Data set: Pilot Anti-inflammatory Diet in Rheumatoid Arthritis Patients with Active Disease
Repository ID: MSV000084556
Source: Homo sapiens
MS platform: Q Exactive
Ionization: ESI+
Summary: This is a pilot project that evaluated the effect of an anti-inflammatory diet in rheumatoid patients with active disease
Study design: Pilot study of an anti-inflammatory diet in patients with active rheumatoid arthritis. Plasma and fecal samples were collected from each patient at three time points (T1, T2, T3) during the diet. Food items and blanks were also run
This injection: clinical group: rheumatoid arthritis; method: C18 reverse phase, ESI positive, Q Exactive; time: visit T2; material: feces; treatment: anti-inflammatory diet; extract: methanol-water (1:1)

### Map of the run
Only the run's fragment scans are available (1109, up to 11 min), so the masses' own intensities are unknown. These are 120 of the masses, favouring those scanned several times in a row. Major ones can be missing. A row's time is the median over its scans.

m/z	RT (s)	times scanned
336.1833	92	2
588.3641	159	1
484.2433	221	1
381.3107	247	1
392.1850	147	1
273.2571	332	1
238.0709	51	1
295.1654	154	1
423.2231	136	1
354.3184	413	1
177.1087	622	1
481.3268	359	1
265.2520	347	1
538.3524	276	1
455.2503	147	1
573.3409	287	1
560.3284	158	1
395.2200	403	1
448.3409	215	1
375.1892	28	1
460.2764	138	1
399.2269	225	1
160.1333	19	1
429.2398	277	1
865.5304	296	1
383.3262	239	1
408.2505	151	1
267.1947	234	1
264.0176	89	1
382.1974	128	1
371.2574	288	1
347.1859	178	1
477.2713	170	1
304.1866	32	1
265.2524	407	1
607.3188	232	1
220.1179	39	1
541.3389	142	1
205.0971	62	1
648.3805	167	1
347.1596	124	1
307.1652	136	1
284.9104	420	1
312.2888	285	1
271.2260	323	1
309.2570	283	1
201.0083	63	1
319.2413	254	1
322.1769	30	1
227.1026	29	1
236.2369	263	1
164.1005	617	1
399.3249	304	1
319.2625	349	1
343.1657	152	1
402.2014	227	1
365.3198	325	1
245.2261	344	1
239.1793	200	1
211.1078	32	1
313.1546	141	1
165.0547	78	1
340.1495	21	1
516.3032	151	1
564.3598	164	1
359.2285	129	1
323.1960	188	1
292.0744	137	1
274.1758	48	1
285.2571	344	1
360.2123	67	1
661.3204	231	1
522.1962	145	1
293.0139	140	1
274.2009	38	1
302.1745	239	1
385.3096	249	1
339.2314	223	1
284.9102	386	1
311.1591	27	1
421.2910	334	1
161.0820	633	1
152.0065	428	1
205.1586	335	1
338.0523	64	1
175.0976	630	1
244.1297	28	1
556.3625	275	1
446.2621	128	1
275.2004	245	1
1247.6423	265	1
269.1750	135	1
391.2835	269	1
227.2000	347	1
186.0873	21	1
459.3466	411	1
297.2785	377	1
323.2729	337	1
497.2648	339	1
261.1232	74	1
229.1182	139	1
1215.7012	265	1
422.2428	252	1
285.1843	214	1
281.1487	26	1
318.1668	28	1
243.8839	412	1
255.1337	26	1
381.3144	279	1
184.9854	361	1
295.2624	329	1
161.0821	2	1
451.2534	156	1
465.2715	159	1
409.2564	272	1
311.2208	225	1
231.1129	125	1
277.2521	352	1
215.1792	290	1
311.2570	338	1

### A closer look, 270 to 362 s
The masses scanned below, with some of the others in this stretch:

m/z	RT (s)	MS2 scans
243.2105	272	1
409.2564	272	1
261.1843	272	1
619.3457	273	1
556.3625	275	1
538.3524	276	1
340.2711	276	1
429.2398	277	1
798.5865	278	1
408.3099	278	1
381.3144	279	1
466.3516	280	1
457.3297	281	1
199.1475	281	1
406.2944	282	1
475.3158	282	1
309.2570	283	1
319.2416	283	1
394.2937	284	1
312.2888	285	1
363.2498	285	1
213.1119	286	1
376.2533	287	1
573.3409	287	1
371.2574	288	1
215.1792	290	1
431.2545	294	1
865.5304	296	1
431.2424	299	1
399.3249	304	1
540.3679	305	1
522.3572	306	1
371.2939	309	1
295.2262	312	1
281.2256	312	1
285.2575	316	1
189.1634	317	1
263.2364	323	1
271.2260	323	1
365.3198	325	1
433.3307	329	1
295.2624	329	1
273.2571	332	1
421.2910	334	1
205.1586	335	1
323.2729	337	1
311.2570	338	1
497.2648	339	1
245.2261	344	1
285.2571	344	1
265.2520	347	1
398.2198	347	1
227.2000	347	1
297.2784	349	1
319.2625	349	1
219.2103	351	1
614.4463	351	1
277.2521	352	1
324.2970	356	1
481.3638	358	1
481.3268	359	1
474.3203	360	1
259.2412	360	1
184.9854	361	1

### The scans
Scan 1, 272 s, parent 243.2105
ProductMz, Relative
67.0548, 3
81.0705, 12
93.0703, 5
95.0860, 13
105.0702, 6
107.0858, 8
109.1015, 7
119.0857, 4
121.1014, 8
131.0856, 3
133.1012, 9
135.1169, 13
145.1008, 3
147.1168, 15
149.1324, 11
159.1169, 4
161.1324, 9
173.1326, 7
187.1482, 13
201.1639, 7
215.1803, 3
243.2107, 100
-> Ion formula C18H27+; adduct and structure open.
Peak formulas, by exact mass: 67.0548 = C5H7+; 81.0705 = C6H9+; 93.0703 = C7H9+; 95.0860 = C7H11+; 105.0702 = C8H9+; 107.0858 = C8H11+; 109.1015 = C8H13+; 119.0857 = C9H11+; 121.1014 = C9H13+; 131.0856 = C10H11+; 133.1012 = C10H13+; 135.1169 = C10H15+; 145.1008 = C11H13+; 147.1168 = C11H15+; 149.1324 = C11H17+; 159.1169 = C12H15+; 161.1324 = C12H17+; 173.1326 = C13H17+; 187.1482 = C14H19+; 201.1639 = C15H21+; 215.1803 = C16H23+; 243.2107 = C18H27+ (precursor)

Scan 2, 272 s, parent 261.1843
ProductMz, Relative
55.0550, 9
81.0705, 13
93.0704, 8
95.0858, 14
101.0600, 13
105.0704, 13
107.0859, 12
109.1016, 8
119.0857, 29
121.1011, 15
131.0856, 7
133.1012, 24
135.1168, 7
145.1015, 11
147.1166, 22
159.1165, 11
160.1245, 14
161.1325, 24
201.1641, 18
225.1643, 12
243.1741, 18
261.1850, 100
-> Ion formula C17H25O2+; adduct and structure open.
Peak formulas, by exact mass: 55.0550 = C4H7+; 81.0705 = C6H9+; 93.0704 = C7H9+; 95.0858 = C7H11+; 101.0600 = C5H9O2+; 105.0704 = C8H9+; 107.0859 = C8H11+; 109.1016 = C8H13+; 119.0857 = C9H11+; 121.1011 = C9H13+; 131.0856 = C10H11+; 133.1012 = C10H13+; 135.1168 = C10H15+; 145.1015 = C11H13+; 147.1166 = C11H15+; 159.1165 = C12H15+; 160.1245 = C12H16+•; 161.1325 = C12H17+; 201.1641 = C15H21+; 225.1643 = C17H21+; 243.1741 = C17H23O+; 261.1850 = C17H25O2+ (precursor)

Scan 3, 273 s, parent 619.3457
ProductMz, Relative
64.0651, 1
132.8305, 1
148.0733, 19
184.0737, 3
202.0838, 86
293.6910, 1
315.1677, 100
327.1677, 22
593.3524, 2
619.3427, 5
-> Likely Stercobilinogen, CCC1C(=O)NC(Cc2[nH]c(Cc3[nH]c(CC4NC(=O)C(C)C4CC)c(C)c3CCC(=O)O)c(CCC(=O)O)c2C)C1C (C33H48N4O6, [M+Na]+).
Peak formulas, by exact mass: 148.0733 = C7H11NNaO+; 202.0838 = C10H13NNaO2+; 619.3427 = C33H48N4NaO6+ (precursor)
Possible structures for C33H48N4O6 [M+Na]+ (probability): Stercobilinogen, CCC1C(=O)NC(Cc2[nH]c(Cc3[nH]c(CC4NC(=O)C(C)C4CC)c(C)c3CCC(=O)O)c(CCC(=O)O)c2C)C1C (77%); none of these (23%)

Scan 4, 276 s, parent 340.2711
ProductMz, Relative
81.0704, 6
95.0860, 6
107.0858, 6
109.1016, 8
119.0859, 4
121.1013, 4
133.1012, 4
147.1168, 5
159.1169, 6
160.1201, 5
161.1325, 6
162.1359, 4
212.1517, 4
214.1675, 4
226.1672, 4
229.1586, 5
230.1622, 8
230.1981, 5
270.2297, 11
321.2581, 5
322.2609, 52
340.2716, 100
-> Mass differences fit H2O to 322.2609. Small ions: 161.1325 C12H17+, 159.1169 C12H15+, 147.1168 C11H15+, 133.1012 C10H13+, 121.1013 C9H13+, 119.0859 C9H11+, 109.1016 C8H13+, 107.0858 C8H11+, 95.0860 C7H11+, 81.0704 C6H9+.

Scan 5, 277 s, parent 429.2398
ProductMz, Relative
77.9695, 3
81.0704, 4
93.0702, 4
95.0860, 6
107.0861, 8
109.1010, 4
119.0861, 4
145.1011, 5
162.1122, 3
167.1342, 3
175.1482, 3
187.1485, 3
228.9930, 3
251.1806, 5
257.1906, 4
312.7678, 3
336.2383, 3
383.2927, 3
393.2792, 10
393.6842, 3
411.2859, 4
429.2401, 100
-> Small ions: 145.1011 C11H13+, 119.0861 C9H11+, 109.1010 C8H13+, 107.0861 C8H11+, 95.0860 C7H11+, 93.0702 C7H9+, 81.0704 C6H9+.

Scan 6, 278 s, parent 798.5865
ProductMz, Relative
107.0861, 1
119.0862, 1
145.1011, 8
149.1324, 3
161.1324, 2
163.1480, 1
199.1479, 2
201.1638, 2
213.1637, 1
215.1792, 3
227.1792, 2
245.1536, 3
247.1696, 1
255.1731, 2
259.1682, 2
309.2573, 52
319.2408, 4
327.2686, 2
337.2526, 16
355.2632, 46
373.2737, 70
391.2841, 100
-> [2M+NH4]+ of C24H38O4; probably 12-Ketolithocholic acid, CC(CCC(=O)O)C1CCC2C3CCC4CC(O)CCC4(C)C3CC(=O)C12C or a near isomer. Likely class: Steroids and steroid derivatives. Another ion of the same compound would help confirm this.
Peak formulas, by exact mass: 145.1011 = C11H13+; 309.2573 = C23H33+; 319.2408 = C24H31+; 337.2526 = C24H33O+; 355.2632 = C24H35O2+; 373.2737 = C24H37O3+; 391.2841 = C24H39O4+

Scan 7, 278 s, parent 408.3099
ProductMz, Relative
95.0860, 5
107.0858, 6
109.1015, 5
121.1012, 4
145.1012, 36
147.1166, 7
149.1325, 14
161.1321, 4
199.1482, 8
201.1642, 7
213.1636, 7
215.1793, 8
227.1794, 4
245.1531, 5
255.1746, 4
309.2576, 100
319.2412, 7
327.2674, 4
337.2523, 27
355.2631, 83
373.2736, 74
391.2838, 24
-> Elutes with scan 6, and together they fit one molecule, C24H38O4, as [2M+NH4]+ there and [M+NH4]+ here. Level 3: C24H38O4 | [M+NH4]+ | 12-Ketolithocholic acid or isomer | CC(CCC(=O)O)C1CCC2C3CCC4CC(O)CCC4(C)C3CC(=O)C12C. (Lipids and lipid-like molecules / Steroids and steroid derivatives).
Peak formulas, by exact mass: 95.0860 = C7H11+; 107.0858 = C8H11+; 109.1015 = C8H13+; 121.1012 = C9H13+; 145.1012 = C11H13+; 147.1166 = C11H15+; 149.1325 = C11H17+; 161.1321 = C12H17+; 199.1482 = C15H19+; 201.1642 = C15H21+; 213.1636 = C16H21+; 215.1793 = C16H23+; 309.2576 = C23H33+; 337.2523 = C24H33O+; 355.2631 = C24H35O2+; 373.2736 = C24H37O3+; 391.2838 = C24H39O4+

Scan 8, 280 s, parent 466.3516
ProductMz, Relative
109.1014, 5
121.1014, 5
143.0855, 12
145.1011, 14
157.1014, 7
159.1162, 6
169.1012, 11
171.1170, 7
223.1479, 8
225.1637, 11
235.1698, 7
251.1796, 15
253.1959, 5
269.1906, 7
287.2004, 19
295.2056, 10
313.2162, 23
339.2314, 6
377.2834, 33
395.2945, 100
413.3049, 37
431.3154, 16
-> Level 3: related to the [M+NH4]+ ion of trihydroxycholestanoic acid, CC(CCCC(C)C1CCC2C3C(O)CC4CC(O)CCC4(C)C3CC(O)C12C)C(=O)O, with -H2 (-2.0157 Da). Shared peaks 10, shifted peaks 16. So [M+NH4]+ of C27H44O5. Treat the relationship as a lead only.
Peak formulas, by exact mass: 109.1014 = C8H13+; 121.1014 = C9H13+; 143.0855 = C11H11+; 145.1011 = C11H13+; 157.1014 = C12H13+; 159.1162 = C12H15+; 169.1012 = C13H13+; 171.1170 = C13H15+; 223.1479 = C17H19+; 225.1637 = C17H21+; 235.1698 = C15H23O2+; 251.1796 = C19H23+; 253.1959 = C19H25+; 377.2834 = C27H37O+; 395.2945 = C27H39O2+; 413.3049 = C27H41O3+; 431.3154 = C27H43O4+

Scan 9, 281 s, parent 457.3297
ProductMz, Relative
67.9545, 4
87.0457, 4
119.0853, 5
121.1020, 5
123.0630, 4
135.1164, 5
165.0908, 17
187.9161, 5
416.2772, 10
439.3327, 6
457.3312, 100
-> Best ion formula, uncertain: C29H45O4+.

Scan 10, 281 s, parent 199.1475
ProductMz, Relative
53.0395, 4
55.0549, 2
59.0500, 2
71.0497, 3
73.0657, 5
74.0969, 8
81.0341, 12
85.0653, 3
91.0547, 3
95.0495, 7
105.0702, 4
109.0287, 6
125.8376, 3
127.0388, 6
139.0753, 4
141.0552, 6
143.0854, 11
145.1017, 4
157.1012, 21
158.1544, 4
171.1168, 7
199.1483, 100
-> Best ion formula, uncertain: C15H19+.

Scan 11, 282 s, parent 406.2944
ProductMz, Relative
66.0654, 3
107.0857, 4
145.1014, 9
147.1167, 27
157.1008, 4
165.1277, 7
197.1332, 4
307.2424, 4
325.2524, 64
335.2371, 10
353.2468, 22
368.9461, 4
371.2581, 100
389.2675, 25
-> Likely 3,12-Diketocholanic acid, CC(CCC(=O)O)C1CCC2C3CCC4CC(=O)CCC4(C)C3CC(=O)C12C (C24H36O4, [M+NH4]+). Likely class: Steroids and steroid derivatives.
Peak formulas, by exact mass: 145.1014 = C11H13+; 147.1167 = C11H15+; 157.1008 = C12H13+; 165.1277 = C11H17O+; 307.2424 = C23H31+; 325.2524 = C23H33O+; 335.2371 = C24H31O+; 353.2468 = C24H33O2+; 371.2581 = C24H35O3+; 389.2675 = C24H37O4+
Possible structures for C24H36O4 [M+NH4]+ (probability): 3,12-Diketocholanic acid, CC(CCC(=O)O)C1CCC2C3CCC4CC(=O)CCC4(C)C3CC(=O)C12C (72%); 3,7-Diketocholanic acid, CC(CCC(=O)O)C1CCC2C3C(=O)CC4CC(=O)CCC4(C)C3CCC12C (5%); none of these (23%)

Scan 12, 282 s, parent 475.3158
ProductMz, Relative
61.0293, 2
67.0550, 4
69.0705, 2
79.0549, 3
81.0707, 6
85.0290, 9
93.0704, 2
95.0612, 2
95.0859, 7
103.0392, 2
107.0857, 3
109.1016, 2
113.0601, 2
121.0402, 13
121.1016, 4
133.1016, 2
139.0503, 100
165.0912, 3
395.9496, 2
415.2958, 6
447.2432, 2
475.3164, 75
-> Candidate ion formulas, none certain: C27H43N2O5+, score 0.35. Small ions: 139.0503 C6H7N2O2+, 95.0859 C7H11+, 85.0290 C4H5O2+, 81.0707 C6H9+.

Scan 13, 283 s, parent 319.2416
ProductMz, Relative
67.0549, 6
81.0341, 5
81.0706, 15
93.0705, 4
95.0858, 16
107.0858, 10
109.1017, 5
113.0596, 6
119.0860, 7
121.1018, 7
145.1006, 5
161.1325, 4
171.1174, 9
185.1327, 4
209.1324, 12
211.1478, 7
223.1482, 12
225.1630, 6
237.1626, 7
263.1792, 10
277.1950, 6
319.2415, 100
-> Best ion formula, uncertain: C24H31+. Another ion of the same compound would help confirm this.
Peak formulas, by exact mass: 67.0549 = C5H7+; 81.0706 = C6H9+; 93.0705 = C7H9+; 95.0858 = C7H11+; 107.0858 = C8H11+; 109.1017 = C8H13+; 119.0860 = C9H11+; 121.1018 = C9H13+; 145.1006 = C11H13+; 161.1325 = C12H17+; 171.1174 = C13H15+; 185.1327 = C14H17+; 209.1324 = C16H17+; 211.1478 = C16H19+; 223.1482 = C17H19+; 225.1630 = C17H21+; 237.1626 = C18H21+; 263.1792 = C20H23+; 277.1950 = C21H25+; 319.2415 = C24H31+ (precursor)

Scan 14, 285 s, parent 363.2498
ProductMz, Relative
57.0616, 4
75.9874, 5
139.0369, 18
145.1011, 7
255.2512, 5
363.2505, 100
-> Best ion formula, uncertain: C20H36NaO4+.
Peak formulas, by exact mass: 139.0369 = C5H8NaO3+; 145.1011 = C11H13+; 363.2505 = C20H36NaO4+ (precursor)

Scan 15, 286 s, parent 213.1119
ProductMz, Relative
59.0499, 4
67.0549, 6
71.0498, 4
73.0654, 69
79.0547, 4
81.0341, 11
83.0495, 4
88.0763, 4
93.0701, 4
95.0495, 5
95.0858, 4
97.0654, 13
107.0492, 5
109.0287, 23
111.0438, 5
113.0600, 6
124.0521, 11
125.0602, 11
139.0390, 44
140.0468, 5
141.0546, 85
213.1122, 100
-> Ion C11H17O4+, likely [M+H]+ of C11H16O4; structure open.
Peak formulas, by exact mass: 59.0499 = C3H7O+; 67.0549 = C5H7+; 71.0498 = C4H7O+; 73.0654 = C4H9O+; 79.0547 = C6H7+; 81.0341 = C5H5O+; 83.0495 = C5H7O+; 93.0701 = C7H9+; 95.0495 = C6H7O+; 95.0858 = C7H11+; 97.0654 = C6H9O+; 107.0492 = C7H7O+; 109.0287 = C6H5O2+; 111.0438 = C6H7O2+; 113.0600 = C6H9O2+; 124.0521 = C7H8O2+•; 125.0602 = C7H9O2+; 139.0390 = C7H7O3+; 141.0546 = C7H9O3+; 213.1122 = C11H17O4+ (precursor)

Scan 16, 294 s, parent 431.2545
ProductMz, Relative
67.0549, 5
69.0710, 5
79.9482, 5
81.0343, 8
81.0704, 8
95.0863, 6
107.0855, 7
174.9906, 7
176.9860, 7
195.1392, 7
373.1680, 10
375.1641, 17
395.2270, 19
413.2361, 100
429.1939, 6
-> Small ions: 107.0855 C8H11+, 95.0863 C7H11+, 81.0704 C6H9+, 81.0343 C5H5O+, 67.0549 C5H7+.

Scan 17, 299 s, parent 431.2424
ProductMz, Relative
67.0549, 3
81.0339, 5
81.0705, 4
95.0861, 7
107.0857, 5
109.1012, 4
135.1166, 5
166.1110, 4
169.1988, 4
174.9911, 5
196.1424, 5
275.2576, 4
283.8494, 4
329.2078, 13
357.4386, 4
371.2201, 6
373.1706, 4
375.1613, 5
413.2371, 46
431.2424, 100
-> Best ion formula, uncertain: C25H35O6+. This scan alone may not settle the call.

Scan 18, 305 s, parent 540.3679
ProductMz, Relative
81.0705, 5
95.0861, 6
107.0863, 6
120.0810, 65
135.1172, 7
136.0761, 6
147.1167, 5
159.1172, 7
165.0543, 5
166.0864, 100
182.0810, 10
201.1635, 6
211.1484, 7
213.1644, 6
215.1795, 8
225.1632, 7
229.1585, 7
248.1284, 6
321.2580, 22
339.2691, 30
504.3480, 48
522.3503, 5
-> Likely Phe-DCA, CC(CCC(=O)NC(Cc1ccccc1)C(=O)O)C1CCC2C3CCC4CC(O)CCC4(C)C3CC(O)C12C (C33H49NO5, [M+H]+). Likely class: Steroids and steroid derivatives.
Peak formulas, by exact mass: 81.0705 = C6H9+; 95.0861 = C7H11+; 107.0863 = C8H11+; 120.0810 = C8H10N+ phenylalanine immonium; 135.1172 = C10H15+; 136.0761 = C8H10NO+; 147.1167 = C11H15+; 159.1172 = C12H15+; 165.0543 = C9H9O3+; 166.0864 = C9H12NO2+ (piece *NC(Cc1ccccc1)C(=O)O); 182.0810 = C9H12NO3+; 201.1635 = C15H21+; 211.1484 = C16H19+; 213.1644 = C16H21+; 215.1795 = C16H23+; 225.1632 = C17H21+; 229.1585 = C16H21O+; 248.1284 = C14H18NO3+ (piece *C(C)CCC(=O)NC(Cc1ccccc1)C(=O)O); 321.2580 = C24H33+; 339.2691 = C24H35O+; 504.3480 = C33H46NO3+
Possible structures for C33H49NO5 [M+H]+ (probability): Phe-DCA, CC(CCC(=O)NC(Cc1ccccc1)C(=O)O)C1CCC2C3CCC4CC(O)CCC4(C)C3CC(O)C12C (70%); Phenylalanine conjugated chenodeoxycholic acid, CC(CCC(=O)NC(Cc1ccccc1)C(=O)O)C1CCC2C3C(O)CC4CC(O)CCC4(C)C3CCC12C (4%); none of these (26%)

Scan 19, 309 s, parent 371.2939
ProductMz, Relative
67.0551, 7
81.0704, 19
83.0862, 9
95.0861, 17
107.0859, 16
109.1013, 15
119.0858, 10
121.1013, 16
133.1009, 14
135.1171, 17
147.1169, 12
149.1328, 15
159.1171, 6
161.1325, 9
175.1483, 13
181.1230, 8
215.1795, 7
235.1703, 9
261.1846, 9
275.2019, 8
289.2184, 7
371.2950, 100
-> [M+H-2H2O]+ of C25H42O4; probably Methyl Deoxycholate, COC(=O)CCC(C)C1CCC2C3CCC4CC(O)CCC4(C)C3CC(O)C12C or a near isomer. Likely class: Steroids and steroid derivatives.
Peak formulas, by exact mass: 67.0551 = C5H7+; 81.0704 = C6H9+; 83.0862 = C6H11+; 95.0861 = C7H11+; 107.0859 = C8H11+; 109.1013 = C8H13+; 119.0858 = C9H11+; 121.1013 = C9H13+; 133.1009 = C10H13+; 135.1171 = C10H15+; 147.1169 = C11H15+; 149.1328 = C11H17+; 159.1171 = C12H15+; 161.1325 = C12H17+; 175.1483 = C13H19+; 181.1230 = C11H17O2+; 215.1795 = C16H23+; 235.1703 = C15H23O2+; 261.1846 = C17H25O2+; 275.2019 = C18H27O2+; 371.2950 = C25H39O2+ (precursor)
Possible structures (probability): Methyl Deoxycholate, COC(=O)CCC(C)C1CCC2C3CCC4CC(O)CCC4(C)C3CC(O)C12C as [M+H-2H2O]+ (46%); COC(=O)CCC(C)C1CCC2C3C(O)CC4CC(O)CCC4(C)C3CCC12C as [M+H-2H2O]+ (6%); COC(=O)CCC(C)C1CCC2C3CCC4C=CCCC4(C)C3CC(O)C12C as [M+H-H2O]+ (5%); COC(=O)CCC(C)C1CCC2C3CCC4CC(O)CCC4(C)C3C(O)CC12C as [M+H-2H2O]+ (5%); CC(CCC(=O)O)C1(C)CCC2C3C(O)CC4CC(O)CCC4(C)C3CCC21C as [M+H-2H2O]+ (3%); none of these (35%)

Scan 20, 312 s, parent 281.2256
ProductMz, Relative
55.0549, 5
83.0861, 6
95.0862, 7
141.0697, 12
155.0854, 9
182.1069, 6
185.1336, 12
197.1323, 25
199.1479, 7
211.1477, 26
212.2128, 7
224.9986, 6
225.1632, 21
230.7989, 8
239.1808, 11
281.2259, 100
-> Best ion formula, uncertain: C21H29+.
Peak formulas, by exact mass: 55.0549 = C4H7+; 83.0861 = C6H11+; 95.0862 = C7H11+; 141.0697 = C11H9+; 155.0854 = C12H11+; 185.1336 = C14H17+; 197.1323 = C15H17+; 199.1479 = C15H19+; 211.1477 = C16H19+; 225.1632 = C17H21+; 239.1808 = C18H23+; 281.2259 = C21H29+ (precursor)

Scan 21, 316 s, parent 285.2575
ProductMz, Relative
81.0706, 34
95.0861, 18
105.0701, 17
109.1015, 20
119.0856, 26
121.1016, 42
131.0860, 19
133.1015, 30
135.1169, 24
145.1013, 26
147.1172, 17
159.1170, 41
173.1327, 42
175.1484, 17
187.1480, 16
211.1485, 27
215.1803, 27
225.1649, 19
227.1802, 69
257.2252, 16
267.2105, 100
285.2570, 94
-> Best ion formula, uncertain: C21H33+.
Peak formulas, by exact mass: 81.0706 = C6H9+; 95.0861 = C7H11+; 105.0701 = C8H9+; 109.1015 = C8H13+; 119.0856 = C9H11+; 121.1016 = C9H13+; 131.0860 = C10H11+; 133.1015 = C10H13+; 135.1169 = C10H15+; 145.1013 = C11H13+; 147.1172 = C11H15+; 159.1170 = C12H15+; 173.1327 = C13H17+; 175.1484 = C13H19+; 187.1480 = C14H19+; 215.1803 = C16H23+; 227.1802 = C17H23+; 257.2252 = C19H29+; 285.2570 = C21H33+ (precursor)
Possible structures for C21H32 [M+H]+ (probability): C=CC1CCC2C3CCC4=CCCCC4(C)C3CCC12C (15%); CCC1CCC2C3CC=C4C=CCCC4(C)C3CCC12C (in silico) (3%); none of these (82%)

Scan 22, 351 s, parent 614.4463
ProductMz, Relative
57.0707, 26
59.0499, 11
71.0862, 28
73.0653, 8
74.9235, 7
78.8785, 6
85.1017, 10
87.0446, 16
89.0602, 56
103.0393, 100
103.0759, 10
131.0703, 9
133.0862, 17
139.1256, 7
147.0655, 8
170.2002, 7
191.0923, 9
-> [M+NH4]+ of C30H60O11; probably CCCCCCCCCCCCOCCOCCOCCOCCOCCOCCOCCOCCOCC(=O)O or a near isomer. Likely class: Carboxylic acids and derivatives.
Peak formulas, by exact mass: 57.0707 = C4H9+; 59.0499 = C3H7O+; 71.0862 = C5H11+; 73.0653 = C4H9O+; 85.1017 = C6H13+; 87.0446 = C4H7O2+; 89.0602 = C4H9O2+; 103.0393 = C4H7O3+; 103.0759 = C5H11O2+; 131.0703 = C6H11O3+; 133.0862 = C6H13O3+; 147.0655 = C6H11O4+; 191.0923 = C8H15O5+

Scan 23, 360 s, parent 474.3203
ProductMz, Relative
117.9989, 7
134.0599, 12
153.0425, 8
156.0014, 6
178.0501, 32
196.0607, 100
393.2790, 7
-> Candidate ion formulas, none certain: C28H44NO5+, score 0.73. Under C28H44NO5+: fragment formulas: 393.2790 C27H37O2+, 196.0607 C9H10NO4+, 178.0501 C9H8NO3+, 134.0599 C8H8NO+.

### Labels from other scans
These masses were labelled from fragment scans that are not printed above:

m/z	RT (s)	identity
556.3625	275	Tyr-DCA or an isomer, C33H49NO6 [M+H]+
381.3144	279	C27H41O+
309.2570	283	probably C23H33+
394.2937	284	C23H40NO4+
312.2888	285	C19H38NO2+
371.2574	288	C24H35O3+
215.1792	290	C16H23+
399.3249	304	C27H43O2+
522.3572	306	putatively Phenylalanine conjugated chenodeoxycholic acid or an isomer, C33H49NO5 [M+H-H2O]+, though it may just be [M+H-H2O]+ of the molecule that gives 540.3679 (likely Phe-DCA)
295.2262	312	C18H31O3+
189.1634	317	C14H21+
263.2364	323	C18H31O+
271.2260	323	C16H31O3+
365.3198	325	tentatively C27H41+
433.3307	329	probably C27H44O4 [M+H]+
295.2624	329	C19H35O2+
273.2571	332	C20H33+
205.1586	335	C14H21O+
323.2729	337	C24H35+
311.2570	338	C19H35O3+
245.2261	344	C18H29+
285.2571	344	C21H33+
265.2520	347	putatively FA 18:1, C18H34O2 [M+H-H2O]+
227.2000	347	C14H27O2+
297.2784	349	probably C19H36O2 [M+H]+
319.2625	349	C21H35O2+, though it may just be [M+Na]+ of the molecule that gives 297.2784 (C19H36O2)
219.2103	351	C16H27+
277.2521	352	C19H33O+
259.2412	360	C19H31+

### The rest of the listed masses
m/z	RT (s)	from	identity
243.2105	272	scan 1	C18H27+
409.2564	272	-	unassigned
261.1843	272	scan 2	C17H25O2+
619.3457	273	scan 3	likely Stercobilinogen, C33H48N4O6 [M+Na]+
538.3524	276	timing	probably [M+H-H2O]+ of the molecule that gives 556.3625 (Tyr-DCA or an isomer)
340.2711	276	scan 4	unassigned
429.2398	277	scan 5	unassigned
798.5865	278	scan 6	likely 12-Ketolithocholic acid or an isomer, C24H38O4 [2M+NH4]+
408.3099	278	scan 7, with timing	probably [M+NH4]+ of the molecule that gives 798.5865 (likely 12-Ketolithocholic acid or an isomer)
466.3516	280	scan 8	probably C27H44O5 [M+NH4]+
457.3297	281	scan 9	tentatively C29H45O4+
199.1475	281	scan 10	tentatively C15H19+
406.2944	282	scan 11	likely 3,12-Diketocholanic acid, C24H36O4 [M+NH4]+
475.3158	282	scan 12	unassigned
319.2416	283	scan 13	tentatively C24H31+
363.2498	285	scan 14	tentatively C20H36NaO4+
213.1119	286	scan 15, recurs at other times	probably C11H16O4 [M+H]+ (perhaps background, or a peak's tail)
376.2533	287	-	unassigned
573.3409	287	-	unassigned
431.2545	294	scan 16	unassigned
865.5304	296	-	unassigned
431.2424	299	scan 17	tentatively C25H35O6+
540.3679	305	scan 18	likely Phe-DCA, C33H49NO5 [M+H]+
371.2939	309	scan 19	likely Methyl Deoxycholate or an isomer, C25H42O4 [M+H-2H2O]+
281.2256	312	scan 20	tentatively C21H29+
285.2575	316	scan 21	tentatively C21H33+
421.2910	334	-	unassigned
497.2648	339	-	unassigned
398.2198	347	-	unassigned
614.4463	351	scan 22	likely CCCCCCCCCCCCOCCOCCOCCOCCOCCOCCOCCOCCOCC(=O)O or an isomer, C30H60O11 [M+NH4]+, usually a lab contaminant
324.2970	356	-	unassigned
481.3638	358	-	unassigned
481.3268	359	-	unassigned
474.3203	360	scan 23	unassigned
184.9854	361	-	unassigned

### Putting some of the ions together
- At 275 s, 2 masses probably come from one molecule, Tyr-DCA or an isomer (C33H49NO6): 556.3625 [M+H]+ and 538.3524 [M+H-H2O]+.
- At 278 s, 2 masses probably come from one molecule, likely 12-Ketolithocholic acid or an isomer (C24H38O4): 798.5865 [2M+NH4]+ and 408.3099 [M+NH4]+.